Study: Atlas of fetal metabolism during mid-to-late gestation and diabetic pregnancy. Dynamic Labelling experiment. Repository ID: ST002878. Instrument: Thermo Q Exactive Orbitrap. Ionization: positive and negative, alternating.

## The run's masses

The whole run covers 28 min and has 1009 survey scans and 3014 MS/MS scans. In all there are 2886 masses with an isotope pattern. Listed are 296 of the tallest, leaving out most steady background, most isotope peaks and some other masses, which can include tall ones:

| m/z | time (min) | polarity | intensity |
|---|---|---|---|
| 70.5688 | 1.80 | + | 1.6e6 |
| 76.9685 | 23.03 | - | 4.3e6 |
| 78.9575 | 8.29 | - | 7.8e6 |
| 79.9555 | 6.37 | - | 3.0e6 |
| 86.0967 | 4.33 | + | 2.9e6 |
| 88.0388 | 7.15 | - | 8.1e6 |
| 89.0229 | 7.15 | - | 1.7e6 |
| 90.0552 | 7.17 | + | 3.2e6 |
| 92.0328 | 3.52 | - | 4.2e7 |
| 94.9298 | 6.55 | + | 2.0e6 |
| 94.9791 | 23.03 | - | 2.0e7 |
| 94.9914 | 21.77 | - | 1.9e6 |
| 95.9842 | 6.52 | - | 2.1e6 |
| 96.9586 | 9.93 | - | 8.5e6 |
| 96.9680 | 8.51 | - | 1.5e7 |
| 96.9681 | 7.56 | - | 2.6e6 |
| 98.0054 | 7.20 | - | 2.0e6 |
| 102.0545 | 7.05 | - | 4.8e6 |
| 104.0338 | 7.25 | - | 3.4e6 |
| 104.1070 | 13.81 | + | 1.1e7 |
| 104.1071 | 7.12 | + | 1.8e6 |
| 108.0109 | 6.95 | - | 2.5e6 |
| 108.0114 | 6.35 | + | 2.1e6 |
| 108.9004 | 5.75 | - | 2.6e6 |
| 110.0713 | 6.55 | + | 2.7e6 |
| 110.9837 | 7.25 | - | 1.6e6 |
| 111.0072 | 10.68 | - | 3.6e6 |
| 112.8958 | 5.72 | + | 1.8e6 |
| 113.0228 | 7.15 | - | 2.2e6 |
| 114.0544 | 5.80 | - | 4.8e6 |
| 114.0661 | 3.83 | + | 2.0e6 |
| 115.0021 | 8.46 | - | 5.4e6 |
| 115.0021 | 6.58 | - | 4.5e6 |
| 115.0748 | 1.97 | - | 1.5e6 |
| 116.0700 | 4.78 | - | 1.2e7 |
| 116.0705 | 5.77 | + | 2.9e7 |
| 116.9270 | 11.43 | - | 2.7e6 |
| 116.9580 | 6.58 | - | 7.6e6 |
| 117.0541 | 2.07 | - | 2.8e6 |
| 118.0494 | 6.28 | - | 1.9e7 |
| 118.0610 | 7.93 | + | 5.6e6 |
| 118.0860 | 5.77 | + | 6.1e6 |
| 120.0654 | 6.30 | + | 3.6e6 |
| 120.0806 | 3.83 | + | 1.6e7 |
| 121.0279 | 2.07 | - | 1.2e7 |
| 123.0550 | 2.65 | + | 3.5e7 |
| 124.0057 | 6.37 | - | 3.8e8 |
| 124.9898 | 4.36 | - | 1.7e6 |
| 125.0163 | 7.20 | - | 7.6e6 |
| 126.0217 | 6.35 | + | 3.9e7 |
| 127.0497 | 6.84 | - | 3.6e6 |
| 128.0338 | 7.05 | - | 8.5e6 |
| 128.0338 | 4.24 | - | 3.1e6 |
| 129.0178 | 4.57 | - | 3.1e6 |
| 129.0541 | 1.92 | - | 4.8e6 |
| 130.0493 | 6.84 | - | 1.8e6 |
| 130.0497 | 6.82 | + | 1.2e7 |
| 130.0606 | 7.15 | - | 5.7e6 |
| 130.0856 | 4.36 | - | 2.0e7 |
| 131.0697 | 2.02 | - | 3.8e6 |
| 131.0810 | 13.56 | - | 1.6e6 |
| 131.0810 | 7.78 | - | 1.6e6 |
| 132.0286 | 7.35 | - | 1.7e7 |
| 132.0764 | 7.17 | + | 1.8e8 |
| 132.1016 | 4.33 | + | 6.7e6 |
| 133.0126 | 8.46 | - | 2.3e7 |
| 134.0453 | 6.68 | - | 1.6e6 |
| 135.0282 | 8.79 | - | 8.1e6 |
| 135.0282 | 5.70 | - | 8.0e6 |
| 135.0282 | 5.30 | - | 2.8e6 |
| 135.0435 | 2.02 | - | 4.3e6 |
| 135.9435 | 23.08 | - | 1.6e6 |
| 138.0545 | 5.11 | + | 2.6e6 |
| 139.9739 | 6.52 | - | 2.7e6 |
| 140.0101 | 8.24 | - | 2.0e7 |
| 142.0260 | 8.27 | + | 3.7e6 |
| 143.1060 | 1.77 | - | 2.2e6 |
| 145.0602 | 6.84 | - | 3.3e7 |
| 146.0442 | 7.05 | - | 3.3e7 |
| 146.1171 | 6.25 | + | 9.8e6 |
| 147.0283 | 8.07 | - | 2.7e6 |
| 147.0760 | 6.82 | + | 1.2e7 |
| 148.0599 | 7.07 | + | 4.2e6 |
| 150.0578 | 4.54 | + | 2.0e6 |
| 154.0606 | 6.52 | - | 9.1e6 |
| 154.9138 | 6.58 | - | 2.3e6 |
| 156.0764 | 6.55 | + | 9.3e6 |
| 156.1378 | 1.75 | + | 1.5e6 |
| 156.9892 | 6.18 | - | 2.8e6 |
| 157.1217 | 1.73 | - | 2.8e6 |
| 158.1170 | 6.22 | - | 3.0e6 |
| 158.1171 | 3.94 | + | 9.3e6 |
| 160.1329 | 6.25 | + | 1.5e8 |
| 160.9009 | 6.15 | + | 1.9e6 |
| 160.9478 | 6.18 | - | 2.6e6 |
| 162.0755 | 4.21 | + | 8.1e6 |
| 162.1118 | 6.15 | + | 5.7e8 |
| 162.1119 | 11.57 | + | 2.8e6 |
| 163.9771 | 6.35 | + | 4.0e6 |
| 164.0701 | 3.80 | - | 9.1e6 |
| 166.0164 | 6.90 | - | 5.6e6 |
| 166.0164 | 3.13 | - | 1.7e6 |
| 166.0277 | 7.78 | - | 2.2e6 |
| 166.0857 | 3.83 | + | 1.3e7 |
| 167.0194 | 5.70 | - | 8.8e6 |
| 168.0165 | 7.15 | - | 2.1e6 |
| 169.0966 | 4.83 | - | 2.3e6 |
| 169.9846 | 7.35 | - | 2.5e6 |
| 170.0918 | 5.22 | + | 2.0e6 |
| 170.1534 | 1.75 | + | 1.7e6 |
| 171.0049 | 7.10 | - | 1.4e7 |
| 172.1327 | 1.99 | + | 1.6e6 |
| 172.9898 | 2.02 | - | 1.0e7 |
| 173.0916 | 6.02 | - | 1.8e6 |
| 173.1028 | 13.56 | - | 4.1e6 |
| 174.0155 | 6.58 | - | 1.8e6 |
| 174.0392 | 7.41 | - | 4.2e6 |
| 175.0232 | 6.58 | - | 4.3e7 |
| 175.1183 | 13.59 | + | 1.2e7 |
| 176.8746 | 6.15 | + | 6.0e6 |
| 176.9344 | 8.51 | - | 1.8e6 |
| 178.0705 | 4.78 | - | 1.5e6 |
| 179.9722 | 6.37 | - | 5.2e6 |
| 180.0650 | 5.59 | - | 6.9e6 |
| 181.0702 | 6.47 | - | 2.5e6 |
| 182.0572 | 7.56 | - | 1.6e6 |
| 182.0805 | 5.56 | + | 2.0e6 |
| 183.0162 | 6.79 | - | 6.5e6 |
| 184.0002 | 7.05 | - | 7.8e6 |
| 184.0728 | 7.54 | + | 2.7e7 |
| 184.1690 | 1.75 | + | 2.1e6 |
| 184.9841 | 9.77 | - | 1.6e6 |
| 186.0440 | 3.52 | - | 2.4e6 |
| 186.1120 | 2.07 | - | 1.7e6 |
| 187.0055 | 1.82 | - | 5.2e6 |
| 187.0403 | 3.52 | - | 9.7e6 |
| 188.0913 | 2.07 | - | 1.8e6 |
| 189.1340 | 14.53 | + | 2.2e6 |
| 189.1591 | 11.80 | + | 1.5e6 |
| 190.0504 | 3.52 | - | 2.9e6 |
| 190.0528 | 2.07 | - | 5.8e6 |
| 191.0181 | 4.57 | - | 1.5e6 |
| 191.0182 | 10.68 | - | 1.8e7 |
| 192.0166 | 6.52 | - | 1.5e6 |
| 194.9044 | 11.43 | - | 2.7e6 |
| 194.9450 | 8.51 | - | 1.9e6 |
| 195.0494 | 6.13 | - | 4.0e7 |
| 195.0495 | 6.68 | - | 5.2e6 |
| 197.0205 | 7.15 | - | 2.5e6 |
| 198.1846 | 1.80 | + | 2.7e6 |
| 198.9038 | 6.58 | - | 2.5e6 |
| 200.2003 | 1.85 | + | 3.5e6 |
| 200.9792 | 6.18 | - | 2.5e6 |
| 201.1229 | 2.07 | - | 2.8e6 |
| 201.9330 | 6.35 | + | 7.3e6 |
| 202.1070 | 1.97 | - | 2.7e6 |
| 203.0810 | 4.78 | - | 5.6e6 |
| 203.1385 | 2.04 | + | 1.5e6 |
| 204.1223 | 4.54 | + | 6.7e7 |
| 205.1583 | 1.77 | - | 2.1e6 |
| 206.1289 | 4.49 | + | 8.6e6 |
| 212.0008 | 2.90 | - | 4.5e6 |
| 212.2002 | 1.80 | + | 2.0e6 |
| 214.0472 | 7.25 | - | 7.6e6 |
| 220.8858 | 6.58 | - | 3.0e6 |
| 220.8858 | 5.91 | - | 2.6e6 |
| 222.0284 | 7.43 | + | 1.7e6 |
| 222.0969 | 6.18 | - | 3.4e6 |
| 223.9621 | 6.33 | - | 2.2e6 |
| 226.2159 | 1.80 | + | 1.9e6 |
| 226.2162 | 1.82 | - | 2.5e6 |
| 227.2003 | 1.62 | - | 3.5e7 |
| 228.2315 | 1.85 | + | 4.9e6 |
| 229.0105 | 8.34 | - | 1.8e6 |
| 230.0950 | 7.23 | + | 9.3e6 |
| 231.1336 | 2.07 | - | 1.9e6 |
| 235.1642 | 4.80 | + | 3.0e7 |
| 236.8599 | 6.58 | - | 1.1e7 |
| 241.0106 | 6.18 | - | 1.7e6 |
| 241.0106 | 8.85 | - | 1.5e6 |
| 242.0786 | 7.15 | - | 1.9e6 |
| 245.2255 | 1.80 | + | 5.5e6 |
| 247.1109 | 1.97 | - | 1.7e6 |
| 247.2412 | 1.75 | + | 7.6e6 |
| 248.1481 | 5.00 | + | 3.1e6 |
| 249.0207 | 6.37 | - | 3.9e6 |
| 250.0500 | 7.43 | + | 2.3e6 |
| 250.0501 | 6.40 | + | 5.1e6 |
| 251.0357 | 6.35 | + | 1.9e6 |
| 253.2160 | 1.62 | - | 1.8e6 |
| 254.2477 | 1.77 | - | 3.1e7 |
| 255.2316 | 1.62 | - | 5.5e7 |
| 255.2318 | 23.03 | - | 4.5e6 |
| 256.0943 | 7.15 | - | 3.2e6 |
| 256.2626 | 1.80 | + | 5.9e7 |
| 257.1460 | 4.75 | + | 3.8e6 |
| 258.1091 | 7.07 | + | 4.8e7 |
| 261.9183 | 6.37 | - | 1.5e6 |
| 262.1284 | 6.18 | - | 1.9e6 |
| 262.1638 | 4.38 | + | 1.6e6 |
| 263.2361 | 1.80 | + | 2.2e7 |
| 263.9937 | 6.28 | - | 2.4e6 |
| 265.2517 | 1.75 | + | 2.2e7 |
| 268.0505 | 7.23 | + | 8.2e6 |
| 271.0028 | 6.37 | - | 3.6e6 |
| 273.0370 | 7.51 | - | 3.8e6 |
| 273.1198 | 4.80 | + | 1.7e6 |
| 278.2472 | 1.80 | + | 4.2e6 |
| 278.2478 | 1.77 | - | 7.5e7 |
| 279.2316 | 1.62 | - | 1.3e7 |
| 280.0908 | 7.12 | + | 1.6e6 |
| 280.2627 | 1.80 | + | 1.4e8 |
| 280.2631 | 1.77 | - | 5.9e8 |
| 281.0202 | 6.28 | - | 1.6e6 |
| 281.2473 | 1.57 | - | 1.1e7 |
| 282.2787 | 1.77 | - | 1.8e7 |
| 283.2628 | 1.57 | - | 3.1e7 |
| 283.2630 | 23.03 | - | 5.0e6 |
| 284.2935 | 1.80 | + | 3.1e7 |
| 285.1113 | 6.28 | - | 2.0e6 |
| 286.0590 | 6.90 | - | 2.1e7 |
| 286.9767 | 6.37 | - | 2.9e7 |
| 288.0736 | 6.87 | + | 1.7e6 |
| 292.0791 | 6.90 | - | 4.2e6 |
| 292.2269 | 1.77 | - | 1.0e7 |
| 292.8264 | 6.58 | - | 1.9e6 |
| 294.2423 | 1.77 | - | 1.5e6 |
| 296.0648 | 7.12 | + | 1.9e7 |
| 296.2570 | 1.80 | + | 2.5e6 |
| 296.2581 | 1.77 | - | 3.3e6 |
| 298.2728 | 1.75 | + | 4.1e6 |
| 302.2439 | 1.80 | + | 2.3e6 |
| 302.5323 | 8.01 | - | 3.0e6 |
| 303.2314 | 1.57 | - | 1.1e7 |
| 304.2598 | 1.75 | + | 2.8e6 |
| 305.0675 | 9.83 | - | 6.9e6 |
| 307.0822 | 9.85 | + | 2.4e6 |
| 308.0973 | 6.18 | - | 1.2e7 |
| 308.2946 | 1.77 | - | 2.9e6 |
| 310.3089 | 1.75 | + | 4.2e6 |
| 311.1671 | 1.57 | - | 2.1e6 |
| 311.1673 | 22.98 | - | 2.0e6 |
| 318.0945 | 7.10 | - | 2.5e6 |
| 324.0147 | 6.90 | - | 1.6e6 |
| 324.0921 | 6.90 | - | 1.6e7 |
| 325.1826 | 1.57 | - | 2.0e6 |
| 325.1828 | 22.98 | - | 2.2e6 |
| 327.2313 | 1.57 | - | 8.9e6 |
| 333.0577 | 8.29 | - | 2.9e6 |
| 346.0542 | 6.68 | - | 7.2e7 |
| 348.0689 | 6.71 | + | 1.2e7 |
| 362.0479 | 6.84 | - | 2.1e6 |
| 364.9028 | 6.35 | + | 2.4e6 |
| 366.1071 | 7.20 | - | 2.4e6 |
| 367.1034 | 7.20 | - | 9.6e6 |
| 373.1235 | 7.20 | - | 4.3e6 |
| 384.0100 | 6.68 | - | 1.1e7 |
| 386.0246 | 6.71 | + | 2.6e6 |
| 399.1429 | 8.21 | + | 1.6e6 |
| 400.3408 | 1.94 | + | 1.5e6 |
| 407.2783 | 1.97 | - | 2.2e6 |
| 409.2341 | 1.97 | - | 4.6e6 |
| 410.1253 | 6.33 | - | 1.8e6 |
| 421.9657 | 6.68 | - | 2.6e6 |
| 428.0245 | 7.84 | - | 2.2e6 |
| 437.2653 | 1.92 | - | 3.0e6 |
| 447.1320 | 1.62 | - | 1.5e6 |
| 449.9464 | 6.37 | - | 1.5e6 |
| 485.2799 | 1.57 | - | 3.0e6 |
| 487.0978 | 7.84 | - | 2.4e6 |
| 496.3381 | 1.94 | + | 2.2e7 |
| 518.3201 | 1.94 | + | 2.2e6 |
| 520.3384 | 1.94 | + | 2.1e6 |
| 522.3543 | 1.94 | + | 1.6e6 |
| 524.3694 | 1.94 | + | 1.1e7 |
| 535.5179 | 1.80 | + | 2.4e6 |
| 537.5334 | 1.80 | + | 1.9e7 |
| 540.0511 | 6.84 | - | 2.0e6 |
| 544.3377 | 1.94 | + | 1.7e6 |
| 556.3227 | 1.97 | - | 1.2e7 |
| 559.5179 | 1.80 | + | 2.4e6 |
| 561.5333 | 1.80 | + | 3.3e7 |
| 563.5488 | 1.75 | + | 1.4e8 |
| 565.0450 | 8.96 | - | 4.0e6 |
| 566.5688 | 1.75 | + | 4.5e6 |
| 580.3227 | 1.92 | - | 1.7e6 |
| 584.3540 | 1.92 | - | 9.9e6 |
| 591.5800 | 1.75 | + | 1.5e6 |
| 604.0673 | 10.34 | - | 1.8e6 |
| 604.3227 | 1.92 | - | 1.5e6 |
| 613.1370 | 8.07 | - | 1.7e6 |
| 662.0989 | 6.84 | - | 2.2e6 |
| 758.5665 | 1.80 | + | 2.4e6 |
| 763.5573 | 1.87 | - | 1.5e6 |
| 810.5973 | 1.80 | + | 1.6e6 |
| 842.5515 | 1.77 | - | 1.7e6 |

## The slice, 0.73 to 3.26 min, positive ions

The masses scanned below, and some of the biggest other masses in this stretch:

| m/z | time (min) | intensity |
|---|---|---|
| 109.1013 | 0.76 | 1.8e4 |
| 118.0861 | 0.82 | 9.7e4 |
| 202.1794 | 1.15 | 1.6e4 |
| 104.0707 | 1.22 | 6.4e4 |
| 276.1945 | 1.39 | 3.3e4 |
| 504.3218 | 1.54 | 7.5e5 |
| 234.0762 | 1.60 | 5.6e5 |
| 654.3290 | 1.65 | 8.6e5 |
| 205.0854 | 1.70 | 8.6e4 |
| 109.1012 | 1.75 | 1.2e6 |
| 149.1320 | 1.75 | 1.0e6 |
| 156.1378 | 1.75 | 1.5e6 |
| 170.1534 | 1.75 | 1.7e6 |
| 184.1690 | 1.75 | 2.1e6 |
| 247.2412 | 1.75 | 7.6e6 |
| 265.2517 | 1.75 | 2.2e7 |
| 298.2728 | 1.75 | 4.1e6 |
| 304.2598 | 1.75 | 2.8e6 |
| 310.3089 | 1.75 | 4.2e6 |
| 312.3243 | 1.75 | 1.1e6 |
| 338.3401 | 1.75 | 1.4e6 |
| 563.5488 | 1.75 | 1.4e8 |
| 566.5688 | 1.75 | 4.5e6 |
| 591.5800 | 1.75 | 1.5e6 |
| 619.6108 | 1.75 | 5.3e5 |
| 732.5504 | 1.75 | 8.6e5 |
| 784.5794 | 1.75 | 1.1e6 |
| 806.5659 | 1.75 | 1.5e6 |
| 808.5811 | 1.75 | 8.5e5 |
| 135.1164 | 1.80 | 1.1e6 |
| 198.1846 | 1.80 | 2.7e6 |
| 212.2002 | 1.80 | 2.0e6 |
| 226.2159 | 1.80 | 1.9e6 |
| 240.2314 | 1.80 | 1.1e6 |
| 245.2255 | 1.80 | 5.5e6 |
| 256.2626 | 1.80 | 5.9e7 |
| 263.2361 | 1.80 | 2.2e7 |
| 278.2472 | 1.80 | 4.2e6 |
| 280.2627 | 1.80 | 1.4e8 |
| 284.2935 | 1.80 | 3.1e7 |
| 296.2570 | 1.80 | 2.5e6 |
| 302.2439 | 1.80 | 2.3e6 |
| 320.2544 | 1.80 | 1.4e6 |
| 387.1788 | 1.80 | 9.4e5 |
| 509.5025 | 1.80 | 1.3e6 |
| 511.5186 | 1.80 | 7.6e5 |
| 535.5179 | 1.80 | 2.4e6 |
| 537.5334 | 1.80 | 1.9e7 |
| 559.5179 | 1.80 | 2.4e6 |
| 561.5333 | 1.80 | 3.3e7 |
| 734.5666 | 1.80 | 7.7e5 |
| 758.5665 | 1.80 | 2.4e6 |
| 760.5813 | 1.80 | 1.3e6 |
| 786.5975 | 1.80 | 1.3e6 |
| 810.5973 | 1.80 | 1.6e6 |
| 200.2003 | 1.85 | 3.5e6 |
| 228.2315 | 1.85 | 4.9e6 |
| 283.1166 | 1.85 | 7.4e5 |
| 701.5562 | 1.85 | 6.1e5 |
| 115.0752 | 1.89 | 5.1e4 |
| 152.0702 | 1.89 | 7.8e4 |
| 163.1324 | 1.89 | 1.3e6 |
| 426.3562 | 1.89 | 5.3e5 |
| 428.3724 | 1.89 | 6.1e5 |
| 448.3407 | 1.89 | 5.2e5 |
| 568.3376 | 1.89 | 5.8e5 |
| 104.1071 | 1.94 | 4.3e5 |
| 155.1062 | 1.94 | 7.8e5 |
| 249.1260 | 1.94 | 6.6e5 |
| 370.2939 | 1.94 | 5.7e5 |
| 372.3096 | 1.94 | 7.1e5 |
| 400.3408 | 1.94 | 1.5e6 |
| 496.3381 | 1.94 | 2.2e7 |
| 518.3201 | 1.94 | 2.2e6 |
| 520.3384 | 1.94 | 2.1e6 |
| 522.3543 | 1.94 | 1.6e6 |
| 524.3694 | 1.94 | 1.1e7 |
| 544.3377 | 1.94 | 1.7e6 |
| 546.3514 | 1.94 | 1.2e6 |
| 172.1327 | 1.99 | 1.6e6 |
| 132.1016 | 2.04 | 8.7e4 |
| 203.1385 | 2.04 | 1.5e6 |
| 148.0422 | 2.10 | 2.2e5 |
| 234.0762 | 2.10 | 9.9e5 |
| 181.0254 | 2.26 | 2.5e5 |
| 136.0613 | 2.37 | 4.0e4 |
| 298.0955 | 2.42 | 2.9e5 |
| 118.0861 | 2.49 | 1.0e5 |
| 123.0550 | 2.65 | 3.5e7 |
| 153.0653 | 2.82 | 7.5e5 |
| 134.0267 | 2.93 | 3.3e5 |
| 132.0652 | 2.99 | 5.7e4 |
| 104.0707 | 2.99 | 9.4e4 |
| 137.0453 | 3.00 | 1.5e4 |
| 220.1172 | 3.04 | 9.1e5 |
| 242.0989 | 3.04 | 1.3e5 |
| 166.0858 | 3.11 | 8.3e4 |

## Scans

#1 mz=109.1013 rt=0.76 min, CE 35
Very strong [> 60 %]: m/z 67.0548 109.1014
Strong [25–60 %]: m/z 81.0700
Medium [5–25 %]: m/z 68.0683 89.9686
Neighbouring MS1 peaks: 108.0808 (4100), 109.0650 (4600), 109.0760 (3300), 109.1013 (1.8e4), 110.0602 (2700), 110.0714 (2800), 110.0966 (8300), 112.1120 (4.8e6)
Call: The ion is C8H13+.
Peaks: 109.1014 = C8H13+ precursor; 81.0700 = C6H9+ (loss of C2H4); 67.0548 = C5H7+ (loss of C3H6)

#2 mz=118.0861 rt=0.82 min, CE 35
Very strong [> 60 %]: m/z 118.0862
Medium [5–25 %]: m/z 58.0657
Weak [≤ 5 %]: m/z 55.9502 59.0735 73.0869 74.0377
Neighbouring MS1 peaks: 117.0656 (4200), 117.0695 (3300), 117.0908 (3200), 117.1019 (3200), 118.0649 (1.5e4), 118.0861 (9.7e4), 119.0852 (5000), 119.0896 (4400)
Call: The ion is C5H12NO2+. Likely class: Carboxylic acids and derivatives.
Peaks: 118.0862 = C5H12NO2+ precursor; 58.0657 = C3H8N+ (loss of C2H4O2)

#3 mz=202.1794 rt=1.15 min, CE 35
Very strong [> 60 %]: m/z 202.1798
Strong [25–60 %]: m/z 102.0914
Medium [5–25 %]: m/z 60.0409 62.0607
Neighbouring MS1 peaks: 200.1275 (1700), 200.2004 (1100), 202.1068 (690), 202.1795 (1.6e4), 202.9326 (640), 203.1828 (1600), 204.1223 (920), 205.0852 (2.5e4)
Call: The ion is C11H24NO2+.
Possible structures for C11H23NO2 [M+H]+ (probability): 4-Hydroxy-1-(2-hydroxyethyl)-2,2,6,6-tetramethylpiperidine, CC1(C)CC(O)CC(C)(C)N1CCO 0.46; something else 0.54
Peaks: 202.1798 = C11H24NO2+ precursor; 102.0914 = C5H12NO+; 62.0607 = C2H8NO+

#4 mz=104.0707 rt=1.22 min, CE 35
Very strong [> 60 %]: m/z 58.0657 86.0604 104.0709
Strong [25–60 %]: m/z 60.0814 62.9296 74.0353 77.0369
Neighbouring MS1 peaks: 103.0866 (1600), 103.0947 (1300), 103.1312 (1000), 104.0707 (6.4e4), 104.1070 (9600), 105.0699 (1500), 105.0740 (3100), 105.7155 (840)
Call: Likely formula C4H9NO2 ([M+H]+, ion C4H10NO2+).
Possible structures for C4H9NO2 [M+H]+ (probability): 3-aminoisobutanoic acid, CC(CN)C(=O)O 0.22; something else 0.78
Peaks: 104.0709 = C4H10NO2+ precursor; 86.0604 = C4H8NO+ (loss of H2O); 60.0814 = C3H10N+ (loss of CO2); 58.0657 = C3H8N+ (loss of CH2O2)

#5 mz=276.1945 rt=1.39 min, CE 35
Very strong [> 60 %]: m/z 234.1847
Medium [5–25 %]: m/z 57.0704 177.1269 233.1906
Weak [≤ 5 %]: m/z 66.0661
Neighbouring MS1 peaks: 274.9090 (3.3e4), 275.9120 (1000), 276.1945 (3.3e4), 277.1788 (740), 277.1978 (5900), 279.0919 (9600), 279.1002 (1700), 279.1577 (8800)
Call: The ion is C17H26NO2+.
Peaks: 234.1847 = C15H24NO+ (loss of C2H2O); 233.1906 = C16H25O+ (loss of HNCO); 177.1269 = C12H17O+ (loss of C5H9NO); 57.0704 = C4H9+

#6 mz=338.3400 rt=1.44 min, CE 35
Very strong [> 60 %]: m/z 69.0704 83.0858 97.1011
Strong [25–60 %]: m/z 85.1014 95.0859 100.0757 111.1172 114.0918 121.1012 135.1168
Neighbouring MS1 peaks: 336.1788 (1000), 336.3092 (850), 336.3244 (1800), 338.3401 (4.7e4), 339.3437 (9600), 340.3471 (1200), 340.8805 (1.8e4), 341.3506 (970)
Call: Level 3: C22H43NO | [M+H]+ | FA 22:1 amide or isomer. Belongs to fatty acid amide.
Peaks: 135.1168 = C10H15+; 121.1012 = C9H13+; 114.0918 = C6H12NO+; 111.1172 = C8H15+; 100.0757 = C5H10NO+; 97.1011 = C7H13+; 95.0859 = C7H11+; 85.1014 = C6H13+; 83.0858 = C6H11+; 69.0704 = C5H9+

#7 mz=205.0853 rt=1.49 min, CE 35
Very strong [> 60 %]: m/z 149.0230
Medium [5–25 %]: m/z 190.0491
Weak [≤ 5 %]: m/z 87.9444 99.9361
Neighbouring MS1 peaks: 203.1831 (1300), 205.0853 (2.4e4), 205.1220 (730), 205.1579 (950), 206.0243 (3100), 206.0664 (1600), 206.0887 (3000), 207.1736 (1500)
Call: The ion is C12H13O3+.
Possible structures for C12H14O4 [M+H-H2O]+ (probability): Diethyl phthalate, CCOC(=O)c1ccccc1C(=O)OCC 0.27; something else 0.73
Peaks: 149.0230 = C8H5O3+ (loss of C4H8)

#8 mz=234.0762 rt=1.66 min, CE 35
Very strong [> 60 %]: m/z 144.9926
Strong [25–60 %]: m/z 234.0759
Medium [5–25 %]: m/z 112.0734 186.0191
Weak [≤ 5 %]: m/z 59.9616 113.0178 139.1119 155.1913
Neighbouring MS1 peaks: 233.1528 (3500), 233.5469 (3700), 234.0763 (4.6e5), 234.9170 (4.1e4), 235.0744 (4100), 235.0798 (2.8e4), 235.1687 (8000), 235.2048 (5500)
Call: Tentatively C[N+](C)(CCO)CCCS(=O)(=O)[O-] (C7H17NO4S, [M+Na]+).
Possible structures for C7H17NO4S [M+Na]+ (probability): C[N+](C)(CCO)CCCS(=O)(=O)[O-] 0.52; something else 0.48
Peaks: 234.0759 = C7H17NNaO4S+ precursor; 144.9926 = C3H6NaO3S+ (loss of C4H11NO); 112.0734 = C4H11NNaO+

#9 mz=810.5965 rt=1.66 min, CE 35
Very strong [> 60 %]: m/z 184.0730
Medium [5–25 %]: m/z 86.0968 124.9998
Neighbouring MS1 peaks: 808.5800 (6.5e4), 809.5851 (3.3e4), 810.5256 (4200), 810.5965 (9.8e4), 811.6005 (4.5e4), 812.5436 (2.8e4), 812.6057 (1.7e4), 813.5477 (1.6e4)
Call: Likely formula C46H84NO8P ([M+H]+, ion C46H85NO8P+). Likely class: Glycerophospholipids.
Peaks: 184.0730 = C5H15NO4P+; 124.9998 = C2H6O4P+; 86.0968 = C5H12N+

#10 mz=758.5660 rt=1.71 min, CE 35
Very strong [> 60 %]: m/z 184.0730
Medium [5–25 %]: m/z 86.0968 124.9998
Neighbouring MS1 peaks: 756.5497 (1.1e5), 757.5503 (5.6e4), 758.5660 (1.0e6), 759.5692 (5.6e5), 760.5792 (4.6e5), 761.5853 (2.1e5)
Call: PC 34:2, C42H80NO8P, [M+H]+; phosphatidylcholine by its class-specific fragments.
Peaks: 184.0730 = C5H15NO4P+; 124.9998 = C2H6O4P+; 86.0968 = C5H12N+

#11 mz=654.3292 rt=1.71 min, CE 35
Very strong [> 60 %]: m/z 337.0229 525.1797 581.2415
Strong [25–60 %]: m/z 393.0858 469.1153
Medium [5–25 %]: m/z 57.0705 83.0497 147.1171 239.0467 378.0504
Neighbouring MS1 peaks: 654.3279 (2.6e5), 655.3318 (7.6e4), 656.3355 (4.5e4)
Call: [M+NH4]+ of C33H50O8P2, probably CC(C)(C)c1ccc(OP2(=O)OCC3(CO2)COP(=O)(Oc2ccc(C(C)(C)C)cc2C(C)(C)C)OC3)c(C(C)(C)C)c1. Likely class: Organic phosphoric acids and derivatives.
Possible structures for C33H50O8P2 [M+NH4]+ (probability): CC(C)(C)c1ccc(OP2(=O)OCC3(CO2)COP(=O)(Oc2ccc(C(C)(C)C)cc2C(C)(C)C)OC3)c(C(C)(C)C)c1 0.72; something else 0.28
Peaks: 581.2415 = C29H43O8P2+ (loss of C4H11N); 525.1797 = C25H35O8P2+; 469.1153 = C21H27O8P2+; 393.0858 = C15H23O8P2+; 378.0504 = C13H18NO8P2+; 337.0229 = C11H15O8P2+; 239.0467 = C11H12O4P+; 147.1171 = C11H15+; 83.0497 = C5H7O+; 57.0705 = C4H9+

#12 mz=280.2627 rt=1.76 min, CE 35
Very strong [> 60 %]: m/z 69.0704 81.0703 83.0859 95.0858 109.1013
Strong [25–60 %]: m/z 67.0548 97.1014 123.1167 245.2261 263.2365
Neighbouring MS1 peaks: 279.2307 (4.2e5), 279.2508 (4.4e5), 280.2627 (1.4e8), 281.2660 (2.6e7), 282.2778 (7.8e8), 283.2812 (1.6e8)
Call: A weak lead: FA 18:2 amide, C18H33NO, [M+H]+.
Peaks: 263.2365 = C18H31O+ (loss of NH3); 245.2261 = C18H29+ (loss of H2O + NH3); 123.1167 = C9H15+; 109.1013 = C8H13+; 97.1014 = C7H13+; 95.0858 = C7H11+; 83.0859 = C6H11+; 81.0703 = C6H9+; 69.0704 = C5H9+; 67.0548 = C5H7+

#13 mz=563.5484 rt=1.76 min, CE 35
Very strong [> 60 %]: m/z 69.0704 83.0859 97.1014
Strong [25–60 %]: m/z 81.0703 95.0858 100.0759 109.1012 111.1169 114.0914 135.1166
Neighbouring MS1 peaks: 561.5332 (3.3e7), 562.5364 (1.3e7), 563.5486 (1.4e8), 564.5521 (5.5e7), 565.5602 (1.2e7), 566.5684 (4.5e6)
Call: The ion is C36H71N2O2+. A better scan would help confirm this.
Peaks: 135.1166 = C10H15+; 114.0914 = C6H12NO+; 111.1169 = C8H15+; 109.1012 = C8H13+; 100.0759 = C5H10NO+; 97.1014 = C7H13+; 95.0858 = C7H11+; 83.0859 = C6H11+; 81.0703 = C6H9+; 69.0704 = C5H9+

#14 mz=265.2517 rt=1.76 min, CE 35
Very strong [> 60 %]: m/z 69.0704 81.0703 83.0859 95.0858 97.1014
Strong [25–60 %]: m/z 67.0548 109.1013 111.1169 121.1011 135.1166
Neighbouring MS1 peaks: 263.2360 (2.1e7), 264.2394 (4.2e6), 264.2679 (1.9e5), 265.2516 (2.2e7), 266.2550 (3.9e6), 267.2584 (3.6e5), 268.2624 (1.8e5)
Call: The ion is C18H33O+. Likely class: Fatty Acyls.
Peaks: 135.1166 = C10H15+; 121.1011 = C9H13+; 111.1169 = C8H15+; 109.1013 = C8H13+; 97.1014 = C7H13+; 95.0858 = C7H11+; 83.0859 = C6H11+; 81.0703 = C6H9+; 69.0704 = C5H9+; 67.0548 = C5H7+

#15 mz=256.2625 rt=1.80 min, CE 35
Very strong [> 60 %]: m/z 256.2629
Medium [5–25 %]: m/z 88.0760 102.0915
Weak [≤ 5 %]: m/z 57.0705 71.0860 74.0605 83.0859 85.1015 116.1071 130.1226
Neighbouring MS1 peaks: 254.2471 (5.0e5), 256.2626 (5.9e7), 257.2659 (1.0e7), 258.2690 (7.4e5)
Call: [M+H]+ of Palmitamide (C16H33NO); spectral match. C(CCCCCCCCCCCCC)CC(N)=O Branching and double-bond position are not determined by this spectrum.
Peaks: 256.2629 = C16H34NO+ precursor; 130.1226 = C7H16NO+; 116.1071 = C6H14NO+; 102.0915 = C5H12NO+; 88.0760 = C4H10NO+; 85.1015 = C6H13+; 83.0859 = C6H11+; 74.0605 = C3H8NO+; 71.0860 = C5H11+; 57.0705 = C4H9+

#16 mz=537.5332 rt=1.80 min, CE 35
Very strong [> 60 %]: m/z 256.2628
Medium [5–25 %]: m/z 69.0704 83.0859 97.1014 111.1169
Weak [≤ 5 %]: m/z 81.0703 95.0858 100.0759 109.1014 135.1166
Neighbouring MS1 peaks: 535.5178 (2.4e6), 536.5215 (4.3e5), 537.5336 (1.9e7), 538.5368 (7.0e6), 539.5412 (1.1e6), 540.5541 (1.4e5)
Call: The ion is C34H69N2O2+.
Peaks: 256.2628 = C16H34NO+; 135.1166 = C10H15+; 111.1169 = C8H15+; 109.1014 = C8H13+; 100.0759 = C5H10NO+; 97.1014 = C7H13+; 95.0858 = C7H11+; 83.0859 = C6H11+; 69.0704 = C5H9+

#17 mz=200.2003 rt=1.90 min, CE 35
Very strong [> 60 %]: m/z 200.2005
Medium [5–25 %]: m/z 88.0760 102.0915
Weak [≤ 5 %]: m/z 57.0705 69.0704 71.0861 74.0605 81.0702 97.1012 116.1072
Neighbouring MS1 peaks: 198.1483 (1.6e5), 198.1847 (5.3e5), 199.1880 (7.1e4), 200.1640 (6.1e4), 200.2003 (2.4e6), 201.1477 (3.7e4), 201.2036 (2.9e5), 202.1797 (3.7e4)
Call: Likely Dodecanamide, CCCCCCCCCCCC(N)=O or a close isomer (C12H25NO, [M+H]+). Likely class: Fatty Acyls.
Peaks: 200.2005 = C12H26NO+ precursor; 116.1072 = C6H14NO+ (loss of C6H12); 102.0915 = C5H12NO+ (loss of C7H14); 97.1012 = C7H13+; 88.0760 = C4H10NO+; 81.0702 = C6H9+; 74.0605 = C3H8NO+; 71.0861 = C5H11+; 69.0704 = C5H9+; 57.0705 = C4H9+

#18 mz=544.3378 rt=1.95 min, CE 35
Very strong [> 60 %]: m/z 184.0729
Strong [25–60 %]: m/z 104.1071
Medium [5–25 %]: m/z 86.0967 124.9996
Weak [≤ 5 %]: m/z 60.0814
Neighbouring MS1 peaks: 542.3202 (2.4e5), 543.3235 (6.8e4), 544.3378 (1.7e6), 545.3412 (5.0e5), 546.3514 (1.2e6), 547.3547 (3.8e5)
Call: A weak lead: LPC 20:4, C28H50NO7P, [M+H]+.
Peaks: 184.0729 = C5H15NO4P+; 124.9996 = C2H6O4P+; 104.1071 = C5H14NO+; 86.0967 = C5H12N+; 60.0814 = C3H10N+

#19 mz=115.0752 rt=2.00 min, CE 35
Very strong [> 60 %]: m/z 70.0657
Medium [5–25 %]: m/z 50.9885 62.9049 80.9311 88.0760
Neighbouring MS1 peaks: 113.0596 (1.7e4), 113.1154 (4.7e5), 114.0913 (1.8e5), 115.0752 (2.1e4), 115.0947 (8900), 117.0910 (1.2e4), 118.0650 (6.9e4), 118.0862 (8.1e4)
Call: Small ions: 70.0657 C4H8N+. Often a marker: 70.0657 (proline immonium); isomers are possible.

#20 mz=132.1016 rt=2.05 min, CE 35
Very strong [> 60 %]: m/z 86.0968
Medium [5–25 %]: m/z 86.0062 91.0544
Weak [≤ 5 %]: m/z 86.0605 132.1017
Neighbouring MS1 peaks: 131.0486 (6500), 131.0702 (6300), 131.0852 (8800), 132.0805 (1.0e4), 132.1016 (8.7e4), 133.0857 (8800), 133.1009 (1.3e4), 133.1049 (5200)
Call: [M+H]+ of C6H13NO2; a weak lead is Leucine, CC(C)CC(N)C(=O)O or something close to it. Likely class: Carboxylic acids and derivatives.
Peaks: 132.1017 = C6H14NO2+ precursor; 86.0968 = C5H12N+ (loss of CH2O2)

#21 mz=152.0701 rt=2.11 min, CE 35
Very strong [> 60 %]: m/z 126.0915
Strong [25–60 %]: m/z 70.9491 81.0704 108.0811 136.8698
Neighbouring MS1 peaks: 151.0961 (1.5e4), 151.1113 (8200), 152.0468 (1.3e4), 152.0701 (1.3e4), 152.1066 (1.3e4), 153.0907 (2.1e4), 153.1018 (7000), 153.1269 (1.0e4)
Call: Likely formula C8H9NO2 ([M+H]+, ion C8H10NO2+). Much of the strong signal is not assigned to this ion. The spectrum may be mixed.

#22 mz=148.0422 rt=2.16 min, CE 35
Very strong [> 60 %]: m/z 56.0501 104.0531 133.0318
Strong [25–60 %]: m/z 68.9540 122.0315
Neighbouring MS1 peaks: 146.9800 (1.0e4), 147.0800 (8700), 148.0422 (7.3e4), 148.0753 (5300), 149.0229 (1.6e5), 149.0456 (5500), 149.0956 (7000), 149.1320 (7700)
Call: Best ion formula, uncertain: C5H10NO2S+.
Possible structures for C5H11NO3S [M+H-H2O]+ (probability): 2-(hydroxyamino)-4-methylsulfanylbutanoic acid, CSCCC(NO)C(=O)O 0.11; something else 0.89
Peaks: 104.0531 = C4H10NS+ (loss of CO2); 56.0501 = C3H6N+ (loss of C2H4O2S)

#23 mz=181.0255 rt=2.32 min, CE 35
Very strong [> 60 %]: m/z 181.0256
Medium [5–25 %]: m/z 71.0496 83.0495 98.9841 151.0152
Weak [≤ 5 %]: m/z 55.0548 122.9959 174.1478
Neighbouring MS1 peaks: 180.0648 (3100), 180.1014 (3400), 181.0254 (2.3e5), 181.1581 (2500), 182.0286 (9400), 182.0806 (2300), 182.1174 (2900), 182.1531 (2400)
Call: Likely formula C5H9O5P ([M+H]+, ion C5H10O5P+).
Possible structures for C5H9O5P [M+H]+ (probability): O=P12OCC(CO)(CO1)CO2 0.31; O=P1(O)OCC2(COC2)CO1 (in silico) 0.06; something else 0.63
Peaks: 181.0256 = C5H10O5P+ precursor; 151.0152 = C4H8O4P+ (loss of CH2O); 98.9841 = H4O4P+ (loss of C5H6O); 83.0495 = C5H7O+ (loss of H3PO4); 71.0496 = C4H7O+; 55.0548 = C4H7+

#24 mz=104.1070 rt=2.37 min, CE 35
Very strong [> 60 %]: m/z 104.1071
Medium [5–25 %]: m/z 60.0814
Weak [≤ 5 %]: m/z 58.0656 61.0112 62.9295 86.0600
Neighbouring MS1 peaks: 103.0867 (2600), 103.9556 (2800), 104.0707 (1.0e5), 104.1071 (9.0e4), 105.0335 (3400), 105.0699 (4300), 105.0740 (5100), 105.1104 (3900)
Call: This mass peaks at the same time as that of scan 18, whose fragments include this mass, so it may be a piece formed before the scan. Without that clue: [M]+ of C5H14NO; a weak lead is Choline, C[N+](C)(C)CCO or something close to it. Likely class: Organonitrogen compounds. The spectrum may be mixed.
Possible structures for C5H14NO [M]+ (probability): Choline, C[N+](C)(C)CCO 0.37; something else 0.63
Peaks: 104.1071 = C5H14NO+ precursor; 60.0814 = C3H10N+ (loss of C2H4O); 58.0656 = C3H8N+ (loss of C2H6O)

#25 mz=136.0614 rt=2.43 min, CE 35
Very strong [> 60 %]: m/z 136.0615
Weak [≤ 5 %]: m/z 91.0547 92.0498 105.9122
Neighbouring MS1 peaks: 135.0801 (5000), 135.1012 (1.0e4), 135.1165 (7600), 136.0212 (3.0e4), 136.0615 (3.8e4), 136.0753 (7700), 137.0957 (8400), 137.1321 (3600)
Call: Best ion formula, uncertain: C5H6N5+. The spectrum may be mixed.

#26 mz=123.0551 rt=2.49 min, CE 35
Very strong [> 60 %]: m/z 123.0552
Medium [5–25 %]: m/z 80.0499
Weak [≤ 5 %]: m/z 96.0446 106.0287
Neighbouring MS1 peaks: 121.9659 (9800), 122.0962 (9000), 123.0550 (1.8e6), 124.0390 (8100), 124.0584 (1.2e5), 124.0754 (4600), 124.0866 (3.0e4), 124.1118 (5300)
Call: Likely Nicotinamide, NC(=O)c1cccnc1 or a close isomer (C6H6N2O, [M+H]+). Likely class: Pyridines and derivatives.
Possible structures for C6H6N2O [M+H]+ (probability): Nicotinamide, NC(=O)c1cccnc1 0.46; something else 0.54
Peaks: 123.0552 = C6H7N2O+ precursor; 106.0287 = C6H4NO+ (loss of NH3); 96.0446 = C5H6NO+ (loss of HCN); 80.0499 = C5H6N+ (loss of HNCO)

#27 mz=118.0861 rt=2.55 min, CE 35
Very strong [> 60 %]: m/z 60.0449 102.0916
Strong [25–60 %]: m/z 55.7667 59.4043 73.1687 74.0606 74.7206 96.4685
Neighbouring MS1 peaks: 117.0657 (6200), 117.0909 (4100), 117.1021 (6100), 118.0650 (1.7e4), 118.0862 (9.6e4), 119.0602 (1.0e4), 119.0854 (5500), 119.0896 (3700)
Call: The ion is C5H12NO2+.

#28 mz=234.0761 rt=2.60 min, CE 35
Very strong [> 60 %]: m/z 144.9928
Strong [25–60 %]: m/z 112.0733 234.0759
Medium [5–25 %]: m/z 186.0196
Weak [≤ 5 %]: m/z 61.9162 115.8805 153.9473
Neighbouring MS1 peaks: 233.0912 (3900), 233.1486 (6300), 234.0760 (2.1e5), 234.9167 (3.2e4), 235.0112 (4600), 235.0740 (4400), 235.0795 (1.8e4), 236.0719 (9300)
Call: Tentatively C[N+](C)(CCO)CCCS(=O)(=O)[O-] (C7H17NO4S, [M+Na]+). Likely class: Organic sulfonic acids and derivatives.
Possible structures for C7H17NO4S [M+Na]+ (probability): C[N+](C)(CCO)CCCS(=O)(=O)[O-] 0.52; something else 0.48
Peaks: 234.0759 = C7H17NNaO4S+ precursor; 144.9928 = C3H6NaO3S+ (loss of C4H11NO); 112.0733 = C4H11NNaO+

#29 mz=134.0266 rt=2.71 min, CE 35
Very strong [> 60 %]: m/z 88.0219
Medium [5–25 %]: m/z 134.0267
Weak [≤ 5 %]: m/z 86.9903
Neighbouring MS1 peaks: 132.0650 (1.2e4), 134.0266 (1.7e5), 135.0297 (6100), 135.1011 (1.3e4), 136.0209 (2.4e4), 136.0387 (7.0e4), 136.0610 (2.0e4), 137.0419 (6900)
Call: Tentatively Thiazolidine-4-carboxylic acid, O=C(O)C1CSCN1 (C4H7NO2S, [M+H]+). Likely class: Carboxylic acids and derivatives.
Possible structures for C4H7NO2S [M+H]+ (probability): Thiazolidine-4-carboxylic acid, O=C(O)C1CSCN1 0.56; something else 0.44
Peaks: 134.0267 = C4H8NO2S+ precursor; 88.0219 = C3H6NS+ (loss of CH2O2)

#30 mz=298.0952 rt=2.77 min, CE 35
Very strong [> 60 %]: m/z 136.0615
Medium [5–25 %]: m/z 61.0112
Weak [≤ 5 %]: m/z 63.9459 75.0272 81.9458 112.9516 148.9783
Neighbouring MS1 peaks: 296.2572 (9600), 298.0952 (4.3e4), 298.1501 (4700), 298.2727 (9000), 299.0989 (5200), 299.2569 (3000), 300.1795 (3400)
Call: Tentatively 5'-methylthioadenosine, CSCC1OC(n2cnc3c(N)ncnc32)C(O)C1O (C11H15N5O3S, [M+H]+). Likely class: 5'-deoxyribonucleosides.
Possible structures for C11H15N5O3S [M+H]+ (probability): 5'-methylthioadenosine, CSCC1OC(n2cnc3c(N)ncnc32)C(O)C1O 0.65; something else 0.35
Peaks: 136.0615 = C5H6N5+; 61.0112 = C2H5S+

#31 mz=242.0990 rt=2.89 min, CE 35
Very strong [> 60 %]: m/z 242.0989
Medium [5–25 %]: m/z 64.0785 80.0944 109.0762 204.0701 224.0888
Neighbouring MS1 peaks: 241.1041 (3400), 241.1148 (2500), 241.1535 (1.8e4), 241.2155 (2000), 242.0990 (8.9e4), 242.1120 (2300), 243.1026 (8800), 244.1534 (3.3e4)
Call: The ion is C9H17NNaO5+. A better scan would help confirm this.

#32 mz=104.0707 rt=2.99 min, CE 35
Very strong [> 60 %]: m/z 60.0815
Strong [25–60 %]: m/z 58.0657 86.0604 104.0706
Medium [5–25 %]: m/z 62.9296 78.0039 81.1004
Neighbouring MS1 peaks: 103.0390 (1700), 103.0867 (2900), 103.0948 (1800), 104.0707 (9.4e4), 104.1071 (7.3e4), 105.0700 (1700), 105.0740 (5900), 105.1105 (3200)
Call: Likely 3-aminoisobutanoic acid, CC(CN)C(=O)O or a close isomer (C4H9NO2, [M+H]+). Likely class: Carboxylic acids and derivatives.
Possible structures for C4H9NO2 [M+H]+ (probability): 3-aminoisobutanoic acid, CC(CN)C(=O)O 0.35; something else 0.65
Peaks: 104.0706 = C4H10NO2+ precursor; 86.0604 = C4H8NO+ (loss of H2O); 60.0815 = C3H10N+ (loss of CO2); 58.0657 = C3H8N+ (loss of CH2O2)

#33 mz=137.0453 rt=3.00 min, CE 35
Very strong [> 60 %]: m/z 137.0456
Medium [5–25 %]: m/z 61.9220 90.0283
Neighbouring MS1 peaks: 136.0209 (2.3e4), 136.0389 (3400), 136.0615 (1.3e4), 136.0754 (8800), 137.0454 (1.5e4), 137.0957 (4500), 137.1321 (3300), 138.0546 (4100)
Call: The ion is C5H5N4O+. A better scan would help confirm this.

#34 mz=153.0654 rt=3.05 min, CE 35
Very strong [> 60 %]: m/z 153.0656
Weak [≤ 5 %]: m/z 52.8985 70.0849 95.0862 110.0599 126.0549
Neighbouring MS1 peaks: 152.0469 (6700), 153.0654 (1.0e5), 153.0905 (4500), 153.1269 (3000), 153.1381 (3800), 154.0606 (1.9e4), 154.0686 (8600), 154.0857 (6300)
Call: The ion is C7H9N2O2+.
Possible structures for C7H8N2O2 [M+H]+ (probability): 4-oxo-8-oxa-1-azabicyclo[3.2.1]octane-7-carbonitrile, N#CC1CC2ON1CCC2=O 0.06; 4-(isocyanomethyl)-5-methoxy-3-methyl-1,2-oxazole, [C-]#[N+]Cc1c(C)noc1OC 0.04; N1-Methyl-2-pyridone-5-carboxamide, Cn1cc(C(N)=O)ccc1=O 0.04; something else 0.86
Peaks: 153.0656 = C7H9N2O2+ precursor; 126.0549 = C6H8NO2+ (loss of HCN); 110.0599 = C6H8NO+ (loss of HNCO)

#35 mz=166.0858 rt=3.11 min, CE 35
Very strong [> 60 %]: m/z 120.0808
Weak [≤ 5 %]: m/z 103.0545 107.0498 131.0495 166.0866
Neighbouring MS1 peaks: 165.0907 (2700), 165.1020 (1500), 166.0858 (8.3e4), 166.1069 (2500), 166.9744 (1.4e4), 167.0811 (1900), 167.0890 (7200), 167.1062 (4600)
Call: Phenylalanine, NC(Cc1ccccc1)C(=O)O; C9H11NO2, [M+H]+. No standard was run. Likely class: Carboxylic acids and derivatives.
Possible structures for C9H11NO2 [M+H]+ (probability): Phenylalanine, NC(Cc1ccccc1)C(=O)O 0.94; something else 0.06
Peaks: 166.0866 = C9H12NO2+ precursor; 120.0808 = C8H10N+ phenylalanine immonium; 103.0545 = C8H7+ (loss of CH5NO2)

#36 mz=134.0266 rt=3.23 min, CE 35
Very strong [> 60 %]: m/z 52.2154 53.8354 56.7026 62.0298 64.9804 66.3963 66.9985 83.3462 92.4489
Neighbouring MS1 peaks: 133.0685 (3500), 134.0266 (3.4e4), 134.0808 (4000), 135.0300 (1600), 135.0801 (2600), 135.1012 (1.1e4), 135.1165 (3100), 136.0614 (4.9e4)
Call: Best ion formula, uncertain: C4H8NO2S+. Much of the strong signal is not assigned to this ion.

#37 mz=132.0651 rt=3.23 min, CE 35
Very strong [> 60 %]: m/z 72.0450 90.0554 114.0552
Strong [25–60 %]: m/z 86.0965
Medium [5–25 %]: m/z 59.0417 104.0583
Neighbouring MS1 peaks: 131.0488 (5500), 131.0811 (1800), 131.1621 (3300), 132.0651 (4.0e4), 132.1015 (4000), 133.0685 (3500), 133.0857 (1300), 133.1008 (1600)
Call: Likely formula C5H9NO3 ([M+H]+, ion C5H10NO3+). Likely class: Carboxylic acids and derivatives.
Possible structures for C5H9NO3 [M+H]+ (probability): N-Acetyl-beta-alanine, CC(=O)NCCC(=O)O 0.43; N-acetylalanine, CC(=O)NC(C)C(=O)O 0.14; something else 0.43
Peaks: 114.0552 = C5H8NO2+ (loss of H2O); 90.0554 = C3H8NO2+ (loss of C2H2O); 72.0450 = C3H6NO+ (loss of C2H4O2)

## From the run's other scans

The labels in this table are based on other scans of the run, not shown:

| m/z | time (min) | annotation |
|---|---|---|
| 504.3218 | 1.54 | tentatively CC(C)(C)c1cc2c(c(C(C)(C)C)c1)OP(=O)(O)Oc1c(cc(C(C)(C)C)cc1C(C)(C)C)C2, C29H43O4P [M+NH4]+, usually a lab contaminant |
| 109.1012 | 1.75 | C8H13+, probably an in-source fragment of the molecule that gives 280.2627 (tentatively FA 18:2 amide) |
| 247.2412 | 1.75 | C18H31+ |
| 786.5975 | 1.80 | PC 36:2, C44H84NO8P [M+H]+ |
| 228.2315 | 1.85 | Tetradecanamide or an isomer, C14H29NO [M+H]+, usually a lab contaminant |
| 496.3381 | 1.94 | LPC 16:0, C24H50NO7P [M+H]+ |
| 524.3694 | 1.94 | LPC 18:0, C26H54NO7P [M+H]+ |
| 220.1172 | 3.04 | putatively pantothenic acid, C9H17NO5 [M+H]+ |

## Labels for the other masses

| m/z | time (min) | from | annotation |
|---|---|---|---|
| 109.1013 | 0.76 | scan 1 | C8H13+ |
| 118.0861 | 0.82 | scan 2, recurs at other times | C5H12NO2+ (perhaps background, or a peak's tail) |
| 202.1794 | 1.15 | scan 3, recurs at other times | C11H24NO2+ (perhaps background, or a peak's tail) |
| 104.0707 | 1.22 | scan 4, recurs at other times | probably C4H9NO2 [M+H]+ (perhaps background, or a peak's tail) |
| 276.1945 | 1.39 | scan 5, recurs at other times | C17H26NO2+ (perhaps background, or a peak's tail) |
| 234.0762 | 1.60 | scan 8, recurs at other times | tentatively C[N+](C)(CCO)CCCS(=O)(=O)[O-], C7H17NO4S [M+Na]+, usually a lab contaminant (perhaps background, or a peak's tail) |
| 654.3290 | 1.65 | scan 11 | likely CC(C)(C)c1ccc(OP2(=O)OCC3(CO2)COP(=O)(Oc2ccc(C(C)(C)C)cc2C(C)(C)C)OC3)c(C(C)(C)C)c1, C33H50O8P2 [M+NH4]+, usually a lab contaminant |
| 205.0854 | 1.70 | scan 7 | C12H13O3+ |
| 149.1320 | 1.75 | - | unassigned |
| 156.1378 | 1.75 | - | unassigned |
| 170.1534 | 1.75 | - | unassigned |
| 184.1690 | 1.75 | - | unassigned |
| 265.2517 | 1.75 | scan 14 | C18H33O+ |
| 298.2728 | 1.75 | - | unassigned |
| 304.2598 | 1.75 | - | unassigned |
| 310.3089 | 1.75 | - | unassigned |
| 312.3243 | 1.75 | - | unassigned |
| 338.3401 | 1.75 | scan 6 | tentatively FA 22:1 amide or an isomer, C22H43NO [M+H]+, usually a lab contaminant |
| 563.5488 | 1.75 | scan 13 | probably C36H71N2O2+ |
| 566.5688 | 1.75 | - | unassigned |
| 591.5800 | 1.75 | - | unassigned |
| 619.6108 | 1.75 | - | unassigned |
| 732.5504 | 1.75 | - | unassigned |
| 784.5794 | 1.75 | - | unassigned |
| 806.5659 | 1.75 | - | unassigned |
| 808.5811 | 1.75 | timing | probably [M+Na]+ of the molecule that gives 786.5975 (PC 36:2) |
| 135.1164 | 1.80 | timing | probably an in-source fragment of the molecule that gives 338.3401 (tentatively FA 22:1 amide or an isomer), usually a lab contaminant |
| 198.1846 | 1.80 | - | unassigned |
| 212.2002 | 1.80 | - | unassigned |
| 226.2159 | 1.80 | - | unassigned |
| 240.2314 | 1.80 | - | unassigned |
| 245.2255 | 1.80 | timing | probably an in-source fragment of the molecule that gives 280.2627 (tentatively FA 18:2 amide) |
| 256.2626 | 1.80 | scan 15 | putatively Palmitamide or an isomer, C16H33NO [M+H]+, usually a lab contaminant |
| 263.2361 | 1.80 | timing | probably [M+H-NH3]+ of the molecule that gives 280.2627 (tentatively FA 18:2 amide) |
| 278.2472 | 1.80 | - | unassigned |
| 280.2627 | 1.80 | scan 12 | tentatively FA 18:2 amide, C18H33NO [M+H]+ |
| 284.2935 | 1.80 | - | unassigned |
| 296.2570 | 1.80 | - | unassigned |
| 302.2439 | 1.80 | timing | probably [M+Na]+ of the molecule that gives 280.2627 (tentatively FA 18:2 amide) |
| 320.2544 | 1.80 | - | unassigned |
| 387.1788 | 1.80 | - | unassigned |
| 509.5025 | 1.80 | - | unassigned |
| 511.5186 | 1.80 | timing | probably [2M+H]+ of the molecule that gives 256.2626 (putatively Palmitamide or an isomer), usually a lab contaminant |
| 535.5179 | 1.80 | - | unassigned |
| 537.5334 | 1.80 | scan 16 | C34H69N2O2+ |
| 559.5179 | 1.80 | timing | probably [2M+H]+ of the molecule that gives 280.2627 (tentatively FA 18:2 amide) |
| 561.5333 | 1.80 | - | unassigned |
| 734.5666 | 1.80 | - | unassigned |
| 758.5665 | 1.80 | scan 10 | PC 34:2, C42H80NO8P [M+H]+ |
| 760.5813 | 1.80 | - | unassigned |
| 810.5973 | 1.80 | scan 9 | probably C46H84NO8P [M+H]+ |
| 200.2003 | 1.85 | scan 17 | likely Dodecanamide or an isomer, C12H25NO [M+H]+, usually a lab contaminant |
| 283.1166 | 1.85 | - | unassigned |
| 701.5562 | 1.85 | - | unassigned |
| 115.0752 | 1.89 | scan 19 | unassigned |
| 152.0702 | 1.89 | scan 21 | probably C8H9NO2 [M+H]+ (the spectrum may be mixed) |
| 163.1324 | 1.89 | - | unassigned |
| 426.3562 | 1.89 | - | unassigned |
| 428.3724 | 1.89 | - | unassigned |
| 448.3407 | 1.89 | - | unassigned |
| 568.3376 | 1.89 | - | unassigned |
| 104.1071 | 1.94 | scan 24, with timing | tentatively Choline or an isomer, C5H14NO [M]+ (the spectrum may be mixed), though it may just be an in-source fragment of the molecule that gives 544.3377 (tentatively LPC 20:4) |
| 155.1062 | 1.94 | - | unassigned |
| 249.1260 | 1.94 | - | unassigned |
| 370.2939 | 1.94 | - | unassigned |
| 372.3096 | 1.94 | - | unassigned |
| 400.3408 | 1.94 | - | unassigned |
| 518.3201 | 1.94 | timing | probably [M+Na]+ of the molecule that gives 496.3381 (LPC 16:0) |
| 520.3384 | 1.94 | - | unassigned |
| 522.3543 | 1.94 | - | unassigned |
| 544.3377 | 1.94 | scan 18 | tentatively LPC 20:4, C28H50NO7P [M+H]+ |
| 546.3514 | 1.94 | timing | probably [M+Na]+ of the molecule that gives 524.3694 (LPC 18:0) |
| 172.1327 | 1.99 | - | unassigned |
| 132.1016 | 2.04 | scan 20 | tentatively Leucine or an isomer, C6H13NO2 [M+H]+ |
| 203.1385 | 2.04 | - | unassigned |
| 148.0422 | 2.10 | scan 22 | tentatively C5H10NO2S+ |
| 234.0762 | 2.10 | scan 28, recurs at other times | tentatively C[N+](C)(CCO)CCCS(=O)(=O)[O-], C7H17NO4S [M+Na]+, usually a lab contaminant (perhaps background, or a peak's tail) |
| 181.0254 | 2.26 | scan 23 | probably C5H9O5P [M+H]+ |
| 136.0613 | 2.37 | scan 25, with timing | C5H6N5+, probably an in-source fragment of the molecule that gives 298.0955 (tentatively 5'-methylthioadenosine) |
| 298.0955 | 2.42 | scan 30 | tentatively 5'-methylthioadenosine, C11H15N5O3S [M+H]+ |
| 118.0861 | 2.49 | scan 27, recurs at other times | probably C5H12NO2+ (perhaps background, or a peak's tail) |
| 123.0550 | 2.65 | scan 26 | likely Nicotinamide or an isomer, C6H6N2O [M+H]+ |
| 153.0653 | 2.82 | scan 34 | C7H9N2O2+ |
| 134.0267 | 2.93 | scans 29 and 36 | tentatively Thiazolidine-4-carboxylic acid, C4H7NO2S [M+H]+ |
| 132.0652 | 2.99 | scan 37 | probably C5H9NO3 [M+H]+ |
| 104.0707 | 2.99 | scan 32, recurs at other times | likely 3-aminoisobutanoic acid or an isomer, C4H9NO2 [M+H]+ (perhaps background, or a peak's tail) |
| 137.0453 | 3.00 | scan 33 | probably C5H5N4O+ |
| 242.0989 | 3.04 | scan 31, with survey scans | probably an isotope peak of 240.1009, and not the ion that its scan alone suggests |
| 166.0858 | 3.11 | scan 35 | Phenylalanine, C9H11NO2 [M+H]+ |

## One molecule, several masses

- At 1.75 min, 2 masses probably come from one molecule, tentatively FA 22:1 amide or an isomer (C22H43NO), usually a lab contaminant: 338.3401 [M+H]+ and 135.1164 fragment.
- At 1.80 min, 2 masses probably come from one molecule, putatively Palmitamide or an isomer (C16H33NO), usually a lab contaminant: 256.2626 [M+H]+ and 511.5186 [2M+H]+.
- At 1.80 min, 2 masses probably come from one molecule, PC 36:2 (C44H84NO8P): 786.5975 [M+H]+ and 808.5811 [M+Na]+.
- At 1.80 min, 6 masses probably come from one molecule, tentatively FA 18:2 amide (C18H33NO): 280.2627 [M+H]+, 302.2439 [M+Na]+, 559.5179 [2M+H]+, 263.2361 [M+H-NH3]+, 109.1012 fragment and 245.2255 fragment.
- At 1.94 min, 2 masses probably come from one molecule, LPC 16:0 (C24H50NO7P): 496.3381 [M+H]+ and 518.3201 [M+Na]+.
- At 1.94 min, 2 masses probably come from one molecule, LPC 18:0 (C26H54NO7P): 524.3694 [M+H]+ and 546.3514 [M+Na]+.
- At 2.42 min, 2 masses probably come from one molecule, tentatively 5'-methylthioadenosine (C11H15N5O3S): 298.0955 [M+H]+ and 136.0613 fragment.